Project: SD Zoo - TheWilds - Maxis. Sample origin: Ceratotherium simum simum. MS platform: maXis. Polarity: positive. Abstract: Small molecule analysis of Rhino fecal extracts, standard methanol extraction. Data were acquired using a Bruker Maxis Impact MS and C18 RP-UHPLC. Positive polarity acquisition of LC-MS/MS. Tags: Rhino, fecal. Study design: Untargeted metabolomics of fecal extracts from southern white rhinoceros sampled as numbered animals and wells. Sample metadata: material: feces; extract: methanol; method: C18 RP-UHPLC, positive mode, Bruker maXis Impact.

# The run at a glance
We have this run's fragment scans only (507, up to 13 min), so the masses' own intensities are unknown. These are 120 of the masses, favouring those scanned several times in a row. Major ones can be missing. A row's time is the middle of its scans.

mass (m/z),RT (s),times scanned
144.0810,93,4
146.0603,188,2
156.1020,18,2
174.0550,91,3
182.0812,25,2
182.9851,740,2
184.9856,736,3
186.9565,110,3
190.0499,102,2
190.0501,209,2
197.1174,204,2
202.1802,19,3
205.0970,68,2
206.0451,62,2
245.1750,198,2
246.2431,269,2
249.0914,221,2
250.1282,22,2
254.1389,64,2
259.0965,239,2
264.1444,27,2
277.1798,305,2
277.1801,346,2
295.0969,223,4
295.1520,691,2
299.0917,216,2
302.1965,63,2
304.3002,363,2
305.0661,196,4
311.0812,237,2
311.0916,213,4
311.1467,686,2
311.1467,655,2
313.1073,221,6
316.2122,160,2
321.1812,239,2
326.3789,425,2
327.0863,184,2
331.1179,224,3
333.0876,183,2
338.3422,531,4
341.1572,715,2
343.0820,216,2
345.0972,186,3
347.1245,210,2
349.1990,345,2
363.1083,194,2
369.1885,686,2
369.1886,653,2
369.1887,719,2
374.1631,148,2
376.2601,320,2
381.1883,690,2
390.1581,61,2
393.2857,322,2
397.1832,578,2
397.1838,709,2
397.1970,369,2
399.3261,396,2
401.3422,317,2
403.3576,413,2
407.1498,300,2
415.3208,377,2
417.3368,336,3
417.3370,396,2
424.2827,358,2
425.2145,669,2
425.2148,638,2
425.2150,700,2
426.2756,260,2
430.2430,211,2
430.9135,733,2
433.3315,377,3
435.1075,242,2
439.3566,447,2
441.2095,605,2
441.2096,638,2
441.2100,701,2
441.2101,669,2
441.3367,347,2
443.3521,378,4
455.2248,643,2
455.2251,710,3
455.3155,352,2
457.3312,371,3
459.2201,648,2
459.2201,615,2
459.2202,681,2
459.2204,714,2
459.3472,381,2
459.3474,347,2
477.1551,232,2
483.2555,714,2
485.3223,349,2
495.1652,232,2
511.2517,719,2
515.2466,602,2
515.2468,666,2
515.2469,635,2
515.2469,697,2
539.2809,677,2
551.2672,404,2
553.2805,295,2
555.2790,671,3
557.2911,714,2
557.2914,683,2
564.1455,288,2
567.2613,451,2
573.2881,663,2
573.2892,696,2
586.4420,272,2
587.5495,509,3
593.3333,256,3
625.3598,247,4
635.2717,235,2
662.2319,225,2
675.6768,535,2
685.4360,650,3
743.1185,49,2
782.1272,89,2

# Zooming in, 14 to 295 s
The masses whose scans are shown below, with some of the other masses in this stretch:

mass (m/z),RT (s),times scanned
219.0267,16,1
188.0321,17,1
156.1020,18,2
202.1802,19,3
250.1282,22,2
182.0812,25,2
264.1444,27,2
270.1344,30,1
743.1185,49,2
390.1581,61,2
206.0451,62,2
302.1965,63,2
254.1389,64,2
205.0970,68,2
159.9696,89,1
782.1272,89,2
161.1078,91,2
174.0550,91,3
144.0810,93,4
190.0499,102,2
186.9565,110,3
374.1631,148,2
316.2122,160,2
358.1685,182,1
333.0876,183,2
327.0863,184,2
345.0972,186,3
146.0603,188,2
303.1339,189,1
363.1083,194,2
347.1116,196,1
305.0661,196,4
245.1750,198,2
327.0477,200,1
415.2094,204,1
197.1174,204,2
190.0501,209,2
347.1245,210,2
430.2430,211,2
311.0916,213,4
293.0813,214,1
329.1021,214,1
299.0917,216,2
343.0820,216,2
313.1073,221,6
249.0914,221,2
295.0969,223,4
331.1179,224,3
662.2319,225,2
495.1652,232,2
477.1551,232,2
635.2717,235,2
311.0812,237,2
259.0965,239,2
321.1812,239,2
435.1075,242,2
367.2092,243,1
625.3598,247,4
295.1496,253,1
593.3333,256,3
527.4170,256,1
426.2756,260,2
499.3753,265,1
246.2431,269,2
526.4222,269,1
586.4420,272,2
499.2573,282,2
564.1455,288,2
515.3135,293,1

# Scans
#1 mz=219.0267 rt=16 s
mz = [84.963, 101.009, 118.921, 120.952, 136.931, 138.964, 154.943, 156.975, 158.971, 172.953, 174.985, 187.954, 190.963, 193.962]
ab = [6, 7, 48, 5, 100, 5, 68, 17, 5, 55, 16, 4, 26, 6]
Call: Reads as inorganic or metal-containing ion. Confidence 0.80.

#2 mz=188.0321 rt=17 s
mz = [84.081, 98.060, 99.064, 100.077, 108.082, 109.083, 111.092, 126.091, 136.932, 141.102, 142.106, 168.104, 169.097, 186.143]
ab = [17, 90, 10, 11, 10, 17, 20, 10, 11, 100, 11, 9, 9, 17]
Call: No confident formula. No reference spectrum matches.

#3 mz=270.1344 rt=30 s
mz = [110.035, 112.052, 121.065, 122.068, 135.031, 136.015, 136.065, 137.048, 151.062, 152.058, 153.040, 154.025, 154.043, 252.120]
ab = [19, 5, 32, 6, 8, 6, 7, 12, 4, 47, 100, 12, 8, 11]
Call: Best ion formula, uncertain: C13H20NO5+. This scan alone may not settle the call. Much of the strong signal is not assigned to this ion.

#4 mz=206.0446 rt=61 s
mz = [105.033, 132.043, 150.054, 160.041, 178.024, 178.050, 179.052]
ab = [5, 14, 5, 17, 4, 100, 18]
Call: [M+H]+ of C10H7NO4, probably xanthurenic acid, O=C(O)c1cc(O)c2cccc(O)c2n1. Confidence 0.70. Class: Quinolines and derivatives. This scan alone may not settle the call.
Structure candidates for C10H7NO4 [M+H]+, most likely first:
- xanthurenic acid, O=C(O)c1cc(O)c2cccc(O)c2n1 70%
- not listed 30%
Assigned peaks:
- 178.050 C9H8NO3+ (CO lost)
- 150.054 C8H8NO2+ (C2O2 lost)
- 105.033 C7H5O+

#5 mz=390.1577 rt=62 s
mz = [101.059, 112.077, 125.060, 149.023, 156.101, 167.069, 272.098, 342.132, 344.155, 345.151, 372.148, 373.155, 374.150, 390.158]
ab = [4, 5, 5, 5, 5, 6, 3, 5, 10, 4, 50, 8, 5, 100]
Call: Precursor loses H2O to 372.148. Fragments with one fitting formula: 112.077 C6H10NO+. No confident formula. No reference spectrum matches.

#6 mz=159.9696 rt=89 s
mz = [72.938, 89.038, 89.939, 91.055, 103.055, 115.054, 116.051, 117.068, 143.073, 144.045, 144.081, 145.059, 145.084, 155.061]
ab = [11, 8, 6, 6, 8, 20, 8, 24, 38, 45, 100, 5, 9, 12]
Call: No confident formula. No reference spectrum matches.

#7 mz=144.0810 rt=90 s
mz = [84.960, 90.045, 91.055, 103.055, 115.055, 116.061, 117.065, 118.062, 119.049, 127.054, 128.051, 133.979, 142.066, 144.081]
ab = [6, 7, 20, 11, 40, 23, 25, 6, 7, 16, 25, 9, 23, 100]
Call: Ion formula C10H10N+; adduct and structure open. This scan alone may not settle the call.

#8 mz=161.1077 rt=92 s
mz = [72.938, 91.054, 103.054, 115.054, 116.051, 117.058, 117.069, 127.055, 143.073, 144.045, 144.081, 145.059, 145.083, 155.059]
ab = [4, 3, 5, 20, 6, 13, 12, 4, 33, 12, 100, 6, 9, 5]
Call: [M+H]+ of C10H12N2, probably Tryptamine, NCCc1c[nH]c2ccccc12. Confidence 0.82. Class: Indoles and derivatives.
Structure candidates for C10H12N2 [M+H]+, most likely first:
- Tryptamine, NCCc1c[nH]c2ccccc12 82%
- not listed 18%
Assigned peaks:
- 144.081 C10H10N+ (NH3 lost)
- 143.073 C10H9N+•
- 117.058 C8H7N+•
- 115.054 C9H7+ (CH6N2 lost)
- 103.054 C8H7+ (C2H6N2 lost)

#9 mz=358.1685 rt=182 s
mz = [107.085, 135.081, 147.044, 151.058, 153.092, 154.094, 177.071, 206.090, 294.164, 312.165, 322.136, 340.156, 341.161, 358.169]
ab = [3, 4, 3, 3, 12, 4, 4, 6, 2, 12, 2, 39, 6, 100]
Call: Best ion formula, uncertain: C18H21FN5O2+. This scan alone may not settle the call. Confidence 0.74.
Assigned peaks:
- 358.169 C18H21FN5O2+ (precursor)
- 340.156 C18H19FN5O+ (H2O lost)
- 153.092 C9H13O2+
- 147.044 C9H7O2+
- 107.085 C8H11+

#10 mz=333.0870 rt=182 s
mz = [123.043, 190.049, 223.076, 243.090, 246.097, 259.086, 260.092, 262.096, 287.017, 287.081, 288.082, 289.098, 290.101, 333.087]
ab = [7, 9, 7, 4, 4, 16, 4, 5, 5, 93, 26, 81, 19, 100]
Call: Likely formula C19H12N2O4 ([M+H]+, ion C19H13N2O4+). Confidence 0.84.
Structure candidates for C19H12N2O4 [M+H]+, most likely first:
- O=C(O)C1=C2C(O)=Nc3cccc(c32)C2(C1)C(O)=Nc1ccccc12 13%
- O=C(O)c1c2[nH]c3ccc(O)cc3c2cc2[nH]c3ccc(O)cc3c12 7%
- not listed 80%
Assigned peaks:
- 333.087 C19H13N2O4+ (precursor)
- 289.098 C18H13N2O2+ (CO2 lost)
- 287.081 C18H11N2O2+ (CH2O2 lost)
- 259.086 C17H11N2O+ (C2H2O3 lost)
- 223.076 C15H11O2+

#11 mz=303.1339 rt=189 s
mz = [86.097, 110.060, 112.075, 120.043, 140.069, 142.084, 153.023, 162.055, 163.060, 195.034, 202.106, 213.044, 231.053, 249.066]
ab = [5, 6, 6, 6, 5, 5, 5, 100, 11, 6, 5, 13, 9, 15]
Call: Likely formula C16H18N2O4 ([M+H]+, ion C16H19N2O4+). Confidence 0.80.
Assigned peaks:
- 162.055 C9H8NO2+
- 112.075 C6H10NO+
- 110.060 C6H8NO+
- 86.097 C5H12N+

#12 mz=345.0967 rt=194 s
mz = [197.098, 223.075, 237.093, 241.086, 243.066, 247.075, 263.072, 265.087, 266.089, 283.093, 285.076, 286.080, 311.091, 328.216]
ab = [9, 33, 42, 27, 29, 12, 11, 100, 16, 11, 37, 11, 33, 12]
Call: Best ion formula, uncertain: C18H17O7+. This ion alone may not settle the call. Confidence 0.87.
Assigned peaks:
- 285.076 C16H13O5+ (C2H4O2 lost)
- 265.087 C17H13O3+ (CH4O4 lost)
- 247.075 C17H11O2+
- 243.066 C14H11O4+
- 241.086 C15H13O3+
- 223.075 C15H11O2+

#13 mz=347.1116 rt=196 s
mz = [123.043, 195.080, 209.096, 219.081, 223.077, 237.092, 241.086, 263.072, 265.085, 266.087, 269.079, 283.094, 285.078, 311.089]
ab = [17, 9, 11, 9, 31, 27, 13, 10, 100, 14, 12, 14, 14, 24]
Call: Best ion formula, uncertain: C18H19O7+. This ion alone may not settle the call. Confidence 0.58.
Assigned peaks:
- 285.078 C16H13O5+ (C2H6O2 lost)
- 265.085 C17H13O3+
- 263.072 C17H11O3+
- 241.086 C15H13O3+
- 237.092 C16H13O2+
- 219.081 C16H11O+
- 209.096 C15H13O+

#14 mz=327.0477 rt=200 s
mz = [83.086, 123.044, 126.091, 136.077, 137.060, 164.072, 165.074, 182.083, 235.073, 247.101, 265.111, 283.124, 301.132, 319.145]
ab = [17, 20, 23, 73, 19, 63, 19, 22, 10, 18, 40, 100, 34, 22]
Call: Ion formula C15H12NaO7+; adduct and structure open. This ion alone may not settle the call. Much of the strong signal is not assigned to this ion.

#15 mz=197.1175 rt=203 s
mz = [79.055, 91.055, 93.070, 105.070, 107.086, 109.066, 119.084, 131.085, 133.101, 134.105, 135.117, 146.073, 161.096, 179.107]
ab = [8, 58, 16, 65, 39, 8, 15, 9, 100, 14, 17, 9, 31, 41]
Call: [M+H]+, C11H16O3, C12(C)CC(O)CC(C)(C)C1=CC(=O)O2, Loliolide [level 2]. Class: Benzofurans.
Assigned peaks:
- 179.107 C11H15O2+ (H2O lost)
- 161.096 C11H13O+ (2 H2O lost)
- 135.117 C10H15+ (CH2O3 lost)
- 133.101 C10H13+ (CH2O2 + H2O lost)
- 107.086 C8H11+ (C3H6O3 lost)
- 105.070 C8H9+ (C3H8O3 lost)
- 93.070 C7H9+
- 91.055 C7H7+
- 79.055 C6H7+

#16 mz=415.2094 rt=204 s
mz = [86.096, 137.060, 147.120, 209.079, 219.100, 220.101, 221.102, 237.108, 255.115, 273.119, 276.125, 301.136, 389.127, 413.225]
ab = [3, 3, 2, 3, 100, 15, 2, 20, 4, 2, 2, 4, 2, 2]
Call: Elutes with scan 15, and together they fit one molecule, C11H16O3, as [M+H]+ there and [2M+Na]+ here. [2M+Na]+ of C11H16O3, probably Loliolide, CC1(C)CC(O)CC2(C)OC(=O)C=C12. This ion alone may not settle the call. Confidence 0.82.
Assigned peaks:
- 219.100 C11H16NaO3+

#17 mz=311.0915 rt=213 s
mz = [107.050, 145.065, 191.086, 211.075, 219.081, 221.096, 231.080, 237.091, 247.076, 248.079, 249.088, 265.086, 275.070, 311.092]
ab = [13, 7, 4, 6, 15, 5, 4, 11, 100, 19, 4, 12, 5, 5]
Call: Likely formula C18H14O5 ([M+H]+, ion C18H15O5+). Confidence 0.88.
Assigned peaks:
- 311.092 C18H15O5+ (precursor)
- 275.070 C18H11O3+ (2 H2O lost)
- 265.086 C17H13O3+ (CH2O2 lost)
- 247.076 C17H11O2+ (CH2O2 + H2O lost)
- 237.091 C16H13O2+ (C2H2O3 lost)
- 221.096 C16H13O+ (C2H2O4 lost)
- 219.081 C16H11O+ (C2H4O4 lost)
- 211.075 C14H11O2+
- 191.086 C15H11+
- 145.065 C10H9O+
- 107.050 C7H7O+

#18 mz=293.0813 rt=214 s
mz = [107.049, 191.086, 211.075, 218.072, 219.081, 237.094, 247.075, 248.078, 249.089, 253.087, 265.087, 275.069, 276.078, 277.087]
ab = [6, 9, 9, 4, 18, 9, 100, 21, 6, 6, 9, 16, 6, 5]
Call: Comes out with scan 17, and together they fit one molecule, C18H14O5, as [M+H]+ there and [M+H-H2O]+ here. So this ion is probably C18H13O4+.
Assigned peaks:
- 275.069 C18H11O3+ (H2O lost)
- 265.087 C17H13O3+ (CO lost)
- 247.075 C17H11O2+ (CH2O2 lost)
- 219.081 C16H11O+ (C2H2O3 lost)
- 191.086 C15H11+

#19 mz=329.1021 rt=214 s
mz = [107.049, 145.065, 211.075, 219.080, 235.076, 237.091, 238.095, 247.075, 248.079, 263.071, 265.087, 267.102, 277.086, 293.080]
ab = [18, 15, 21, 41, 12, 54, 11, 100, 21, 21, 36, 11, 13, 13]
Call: Likely formula C18H16O6 ([M+H]+, ion C18H17O6+). Confidence 0.91.
Assigned peaks:
- 293.080 C18H13O4+ (2 H2O lost)
- 267.102 C17H15O3+ (CH2O3 lost)
- 265.087 C17H13O3+ (CH2O2 + H2O lost)
- 263.071 C17H11O3+
- 247.075 C17H11O2+
- 237.091 C16H13O2+ (C2H4O4 lost)
- 235.076 C16H11O2+ (C2H6O4 lost)
- 219.080 C16H11O+
- 211.075 C14H11O2+
- 145.065 C10H9O+
- 107.049 C7H7O+

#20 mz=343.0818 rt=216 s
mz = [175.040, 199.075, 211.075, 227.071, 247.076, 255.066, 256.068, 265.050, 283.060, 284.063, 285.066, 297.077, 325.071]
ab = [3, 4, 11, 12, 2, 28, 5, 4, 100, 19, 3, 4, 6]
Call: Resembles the [M+H-H2O]+ spectrum of methyl 2-(2,6-dihydroxy-4-methylbenzoyl)-3-hydroxy-5-methoxybenzoate (COC(=O)c1cc(OC)cc(O)c1C(=O)c1c(O)cc(C)cc1O, m/z 315.0863); the precursor differs by +CO. Ion formula C18H15O7+. The link is tentative.
Assigned peaks:
- 283.060 C16H11O5+ (C2H4O2 lost)
- 255.066 C15H11O4+ (C3H4O3 lost)
- 227.071 C14H11O3+
- 199.075 C13H11O2+

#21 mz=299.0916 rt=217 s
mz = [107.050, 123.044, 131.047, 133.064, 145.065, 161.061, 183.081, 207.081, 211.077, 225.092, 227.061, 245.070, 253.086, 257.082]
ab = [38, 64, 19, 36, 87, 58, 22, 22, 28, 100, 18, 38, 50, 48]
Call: Ion formula C17H15O5+; adduct and structure open. Confidence 1.00.
Structure candidates for C17H14O5 [M+H]+, most likely first:
- Eutypoid D, O=C1OCC(Cc2ccc(O)cc2)=C1c1cc(O)cc(O)c1 19%
- O=C1C=C(c2ccc(O)cc2O)C(Cc2ccc(O)cc2)O1 8%
- O=C1OC(Cc2ccc(O)cc2)C(c2ccc(O)cc2)=C1O 5%
- O=C1OCC(Cc2cc(O)cc(O)c2)=C1c1ccc(O)cc1 5%
- Ornatipolide, O=C1Cc2ccc(cc2)Oc2cc(ccc2O)CCOC1=O 4%
- not listed 59%
Assigned peaks:
- 257.082 C15H13O4+ (C2H2O lost)
- 253.086 C16H13O3+ (CH2O2 lost)
- 225.092 C15H13O2+ (C2H2O3 lost)
- 207.081 C15H11O+ (C2H4O4 lost)
- 183.081 C13H11O+
- 161.061 C10H9O2+
- 145.065 C10H9O+
- 133.064 C9H9O+
- 107.050 C7H7O+

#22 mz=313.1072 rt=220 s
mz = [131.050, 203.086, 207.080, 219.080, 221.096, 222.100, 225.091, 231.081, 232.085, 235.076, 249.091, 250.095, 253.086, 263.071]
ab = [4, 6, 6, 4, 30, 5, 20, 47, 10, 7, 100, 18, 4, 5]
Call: Ion formula C18H17O5+; adduct and structure open. Confidence 1.00.
Assigned peaks:
- 263.071 C17H11O3+
- 253.086 C16H13O3+ (C2H4O2 lost)
- 249.091 C17H13O2+ (CH2O2 + H2O lost)
- 235.076 C16H11O2+ (C2H6O3 lost)
- 231.081 C17H11O+
- 225.091 C15H13O2+ (C3H4O3 lost)
- 221.096 C16H13O+ (C2H4O4 lost)
- 219.080 C16H11O+ (C2H6O4 lost)
- 207.080 C15H11O+
- 203.086 C16H11+
- 131.050 C9H7O+

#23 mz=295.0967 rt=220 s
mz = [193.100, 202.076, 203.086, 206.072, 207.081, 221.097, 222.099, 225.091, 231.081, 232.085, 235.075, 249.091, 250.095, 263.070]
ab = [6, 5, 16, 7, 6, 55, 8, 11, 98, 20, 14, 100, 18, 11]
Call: Ion formula C18H15O4+; adduct and structure open. Confidence 1.00.
Assigned peaks:
- 263.070 C17H11O3+ (CH4O lost)
- 249.091 C17H13O2+ (CH2O2 lost)
- 235.075 C16H11O2+ (C2H4O2 lost)
- 231.081 C17H11O+ (CH2O2 + H2O lost)
- 225.091 C15H13O2+ (C3H2O2 lost)
- 221.097 C16H13O+ (C2H2O3 lost)
- 207.081 C15H11O+ (C3H4O3 lost)
- 203.086 C16H11+ (C2H4O4 lost)

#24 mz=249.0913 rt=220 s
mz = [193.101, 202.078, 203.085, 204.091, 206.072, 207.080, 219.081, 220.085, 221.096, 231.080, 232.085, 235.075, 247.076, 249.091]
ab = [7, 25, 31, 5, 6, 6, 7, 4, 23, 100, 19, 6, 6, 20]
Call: Ion formula C17H13O2+; adduct and structure open. Confidence 1.00.
Assigned peaks:
- 249.091 C17H13O2+ (precursor)
- 235.075 C16H11O2+ (CH2 lost)
- 231.080 C17H11O+ (H2O lost)
- 221.096 C16H13O+ (CO lost)
- 219.081 C16H11O+ (CH2O lost)
- 207.080 C15H11O+ (C2H2O lost)
- 203.085 C16H11+ (CH2O2 lost)
- 202.078 C16H10+•
- 193.101 C15H13+ (C2O2 lost)

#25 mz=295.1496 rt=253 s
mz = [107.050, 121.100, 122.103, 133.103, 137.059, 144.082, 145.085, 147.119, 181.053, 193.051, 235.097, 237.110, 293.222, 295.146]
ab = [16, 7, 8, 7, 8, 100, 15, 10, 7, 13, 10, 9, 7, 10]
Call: Fragments with one fitting formula: 107.050 C7H7O+. No confident formula. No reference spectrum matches.

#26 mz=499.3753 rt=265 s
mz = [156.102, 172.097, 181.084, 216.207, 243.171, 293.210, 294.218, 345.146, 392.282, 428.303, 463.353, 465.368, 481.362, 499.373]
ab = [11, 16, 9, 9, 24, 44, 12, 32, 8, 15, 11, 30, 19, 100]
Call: Best ion formula, uncertain: C27H51N2O6+. Confidence 0.76.
Assigned peaks:
- 499.373 C27H51N2O6+ (precursor)
- 481.362 C27H49N2O5+ (H2O lost)
- 463.353 C27H47N2O4+ (2 H2O lost)
- 428.303 C23H42NO6+ (C4H9N lost)
- 294.218 C18H30O3+•
- 293.210 C18H29O3+
- 243.171 C12H23N2O3+
- 172.097 C8H14NO3+
- 156.102 C8H14NO2+

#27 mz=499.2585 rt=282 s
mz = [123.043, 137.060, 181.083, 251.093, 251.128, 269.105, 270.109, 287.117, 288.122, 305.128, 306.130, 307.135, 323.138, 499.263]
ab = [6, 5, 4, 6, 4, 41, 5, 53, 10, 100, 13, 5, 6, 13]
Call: Tentative formulas, best first: C23H39N4O6S+, score 0.09. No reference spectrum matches.

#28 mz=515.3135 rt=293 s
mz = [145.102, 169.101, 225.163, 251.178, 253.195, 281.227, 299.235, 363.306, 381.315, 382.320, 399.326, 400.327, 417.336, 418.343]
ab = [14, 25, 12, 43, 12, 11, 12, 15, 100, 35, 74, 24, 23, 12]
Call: Best ion formula, uncertain: C27H48O7P+.

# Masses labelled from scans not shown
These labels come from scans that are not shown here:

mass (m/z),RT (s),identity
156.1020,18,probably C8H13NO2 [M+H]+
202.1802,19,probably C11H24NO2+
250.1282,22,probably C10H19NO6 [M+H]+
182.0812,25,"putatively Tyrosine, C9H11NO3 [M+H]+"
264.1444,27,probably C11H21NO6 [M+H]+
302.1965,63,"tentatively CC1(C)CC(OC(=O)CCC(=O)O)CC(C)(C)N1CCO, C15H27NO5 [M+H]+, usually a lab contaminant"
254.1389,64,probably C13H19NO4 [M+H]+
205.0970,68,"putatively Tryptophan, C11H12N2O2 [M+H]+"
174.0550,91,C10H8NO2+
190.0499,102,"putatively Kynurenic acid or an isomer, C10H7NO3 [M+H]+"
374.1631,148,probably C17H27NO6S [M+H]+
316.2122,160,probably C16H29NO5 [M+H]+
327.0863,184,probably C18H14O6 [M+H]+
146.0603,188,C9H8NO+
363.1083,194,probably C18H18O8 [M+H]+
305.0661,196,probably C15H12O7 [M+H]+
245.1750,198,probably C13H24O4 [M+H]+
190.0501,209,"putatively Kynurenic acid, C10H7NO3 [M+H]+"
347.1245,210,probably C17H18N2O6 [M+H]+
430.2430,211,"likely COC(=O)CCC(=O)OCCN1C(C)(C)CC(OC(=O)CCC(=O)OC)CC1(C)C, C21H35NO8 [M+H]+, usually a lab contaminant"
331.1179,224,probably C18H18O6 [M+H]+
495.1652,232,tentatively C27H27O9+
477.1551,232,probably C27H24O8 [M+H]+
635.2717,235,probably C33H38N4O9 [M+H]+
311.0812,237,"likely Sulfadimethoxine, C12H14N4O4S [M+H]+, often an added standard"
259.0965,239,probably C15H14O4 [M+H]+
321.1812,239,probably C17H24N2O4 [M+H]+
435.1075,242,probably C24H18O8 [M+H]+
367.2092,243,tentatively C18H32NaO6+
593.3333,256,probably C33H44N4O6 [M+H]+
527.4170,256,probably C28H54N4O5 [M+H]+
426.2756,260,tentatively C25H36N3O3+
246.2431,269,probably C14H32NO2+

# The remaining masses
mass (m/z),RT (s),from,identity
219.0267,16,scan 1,probably an inorganic or metal-containing ion
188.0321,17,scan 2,unknown
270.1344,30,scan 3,tentatively C13H20NO5+ (the spectrum may be mixed)
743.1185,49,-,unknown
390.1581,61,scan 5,unknown
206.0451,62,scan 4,"likely xanthurenic acid, C10H7NO4 [M+H]+"
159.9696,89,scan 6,unknown
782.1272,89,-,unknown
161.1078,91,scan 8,"likely Tryptamine, C10H12N2 [M+H]+"
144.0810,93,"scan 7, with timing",probably [M+H-NH3]+ of the molecule that gives 161.1078 (likely Tryptamine)
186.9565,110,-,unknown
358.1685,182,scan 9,tentatively C18H21FN5O2+
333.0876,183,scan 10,probably C19H12N2O4 [M+H]+
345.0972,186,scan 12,tentatively C18H17O7+
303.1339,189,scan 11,probably C16H18N2O4 [M+H]+
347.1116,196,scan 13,tentatively C18H19O7+
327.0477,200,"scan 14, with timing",probably [M+Na]+ of the molecule that gives 305.0661 (C15H12O7)
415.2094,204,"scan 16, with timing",probably [2M+Na]+ of the molecule that gives 197.1174 (putatively Loliolide)
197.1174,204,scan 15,"putatively Loliolide, C11H16O3 [M+H]+"
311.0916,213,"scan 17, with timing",probably [M+H-H2O]+ of the molecule that gives 329.1021 (C18H16O6)
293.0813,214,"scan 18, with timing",probably [M+H-2H2O]+ of the molecule that gives 329.1021 (C18H16O6)
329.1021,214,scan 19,probably C18H16O6 [M+H]+
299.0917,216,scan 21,C17H15O5+
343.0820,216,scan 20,C18H15O7+
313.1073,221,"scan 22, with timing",probably [M+H-H2O]+ of the molecule that gives 331.1179 (C18H18O6)
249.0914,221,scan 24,C17H13O2+
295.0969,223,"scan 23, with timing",probably [M+H-2H2O]+ of the molecule that gives 331.1179 (C18H18O6)
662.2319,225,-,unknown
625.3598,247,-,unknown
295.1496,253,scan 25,unknown
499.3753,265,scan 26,tentatively C27H51N2O6+
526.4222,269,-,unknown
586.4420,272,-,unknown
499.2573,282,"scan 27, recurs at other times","unknown (perhaps background, or a peak's tail)"
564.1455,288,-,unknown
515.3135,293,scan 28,tentatively C27H48O7P+

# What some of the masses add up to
- At 91 s, 2 masses probably come from one molecule, likely Tryptamine (C10H12N2): 161.1078 [M+H]+ and 144.0810 [M+H-NH3]+.
- At 196 s, 2 masses probably come from one molecule, C15H12O7: 305.0661 [M+H]+ and 327.0477 [M+Na]+.
- At 204 s, 2 masses probably come from one molecule, putatively Loliolide (C11H16O3): 197.1174 [M+H]+ and 415.2094 [2M+Na]+.
- At 214 s, 3 masses probably come from one molecule, C18H16O6: 329.1021 [M+H]+, 311.0916 [M+H-H2O]+ and 293.0813 [M+H-2H2O]+.
- At 224 s, 3 masses probably come from one molecule, C18H18O6: 331.1179 [M+H]+, 313.1073 [M+H-H2O]+ and 295.0969 [M+H-2H2O]+.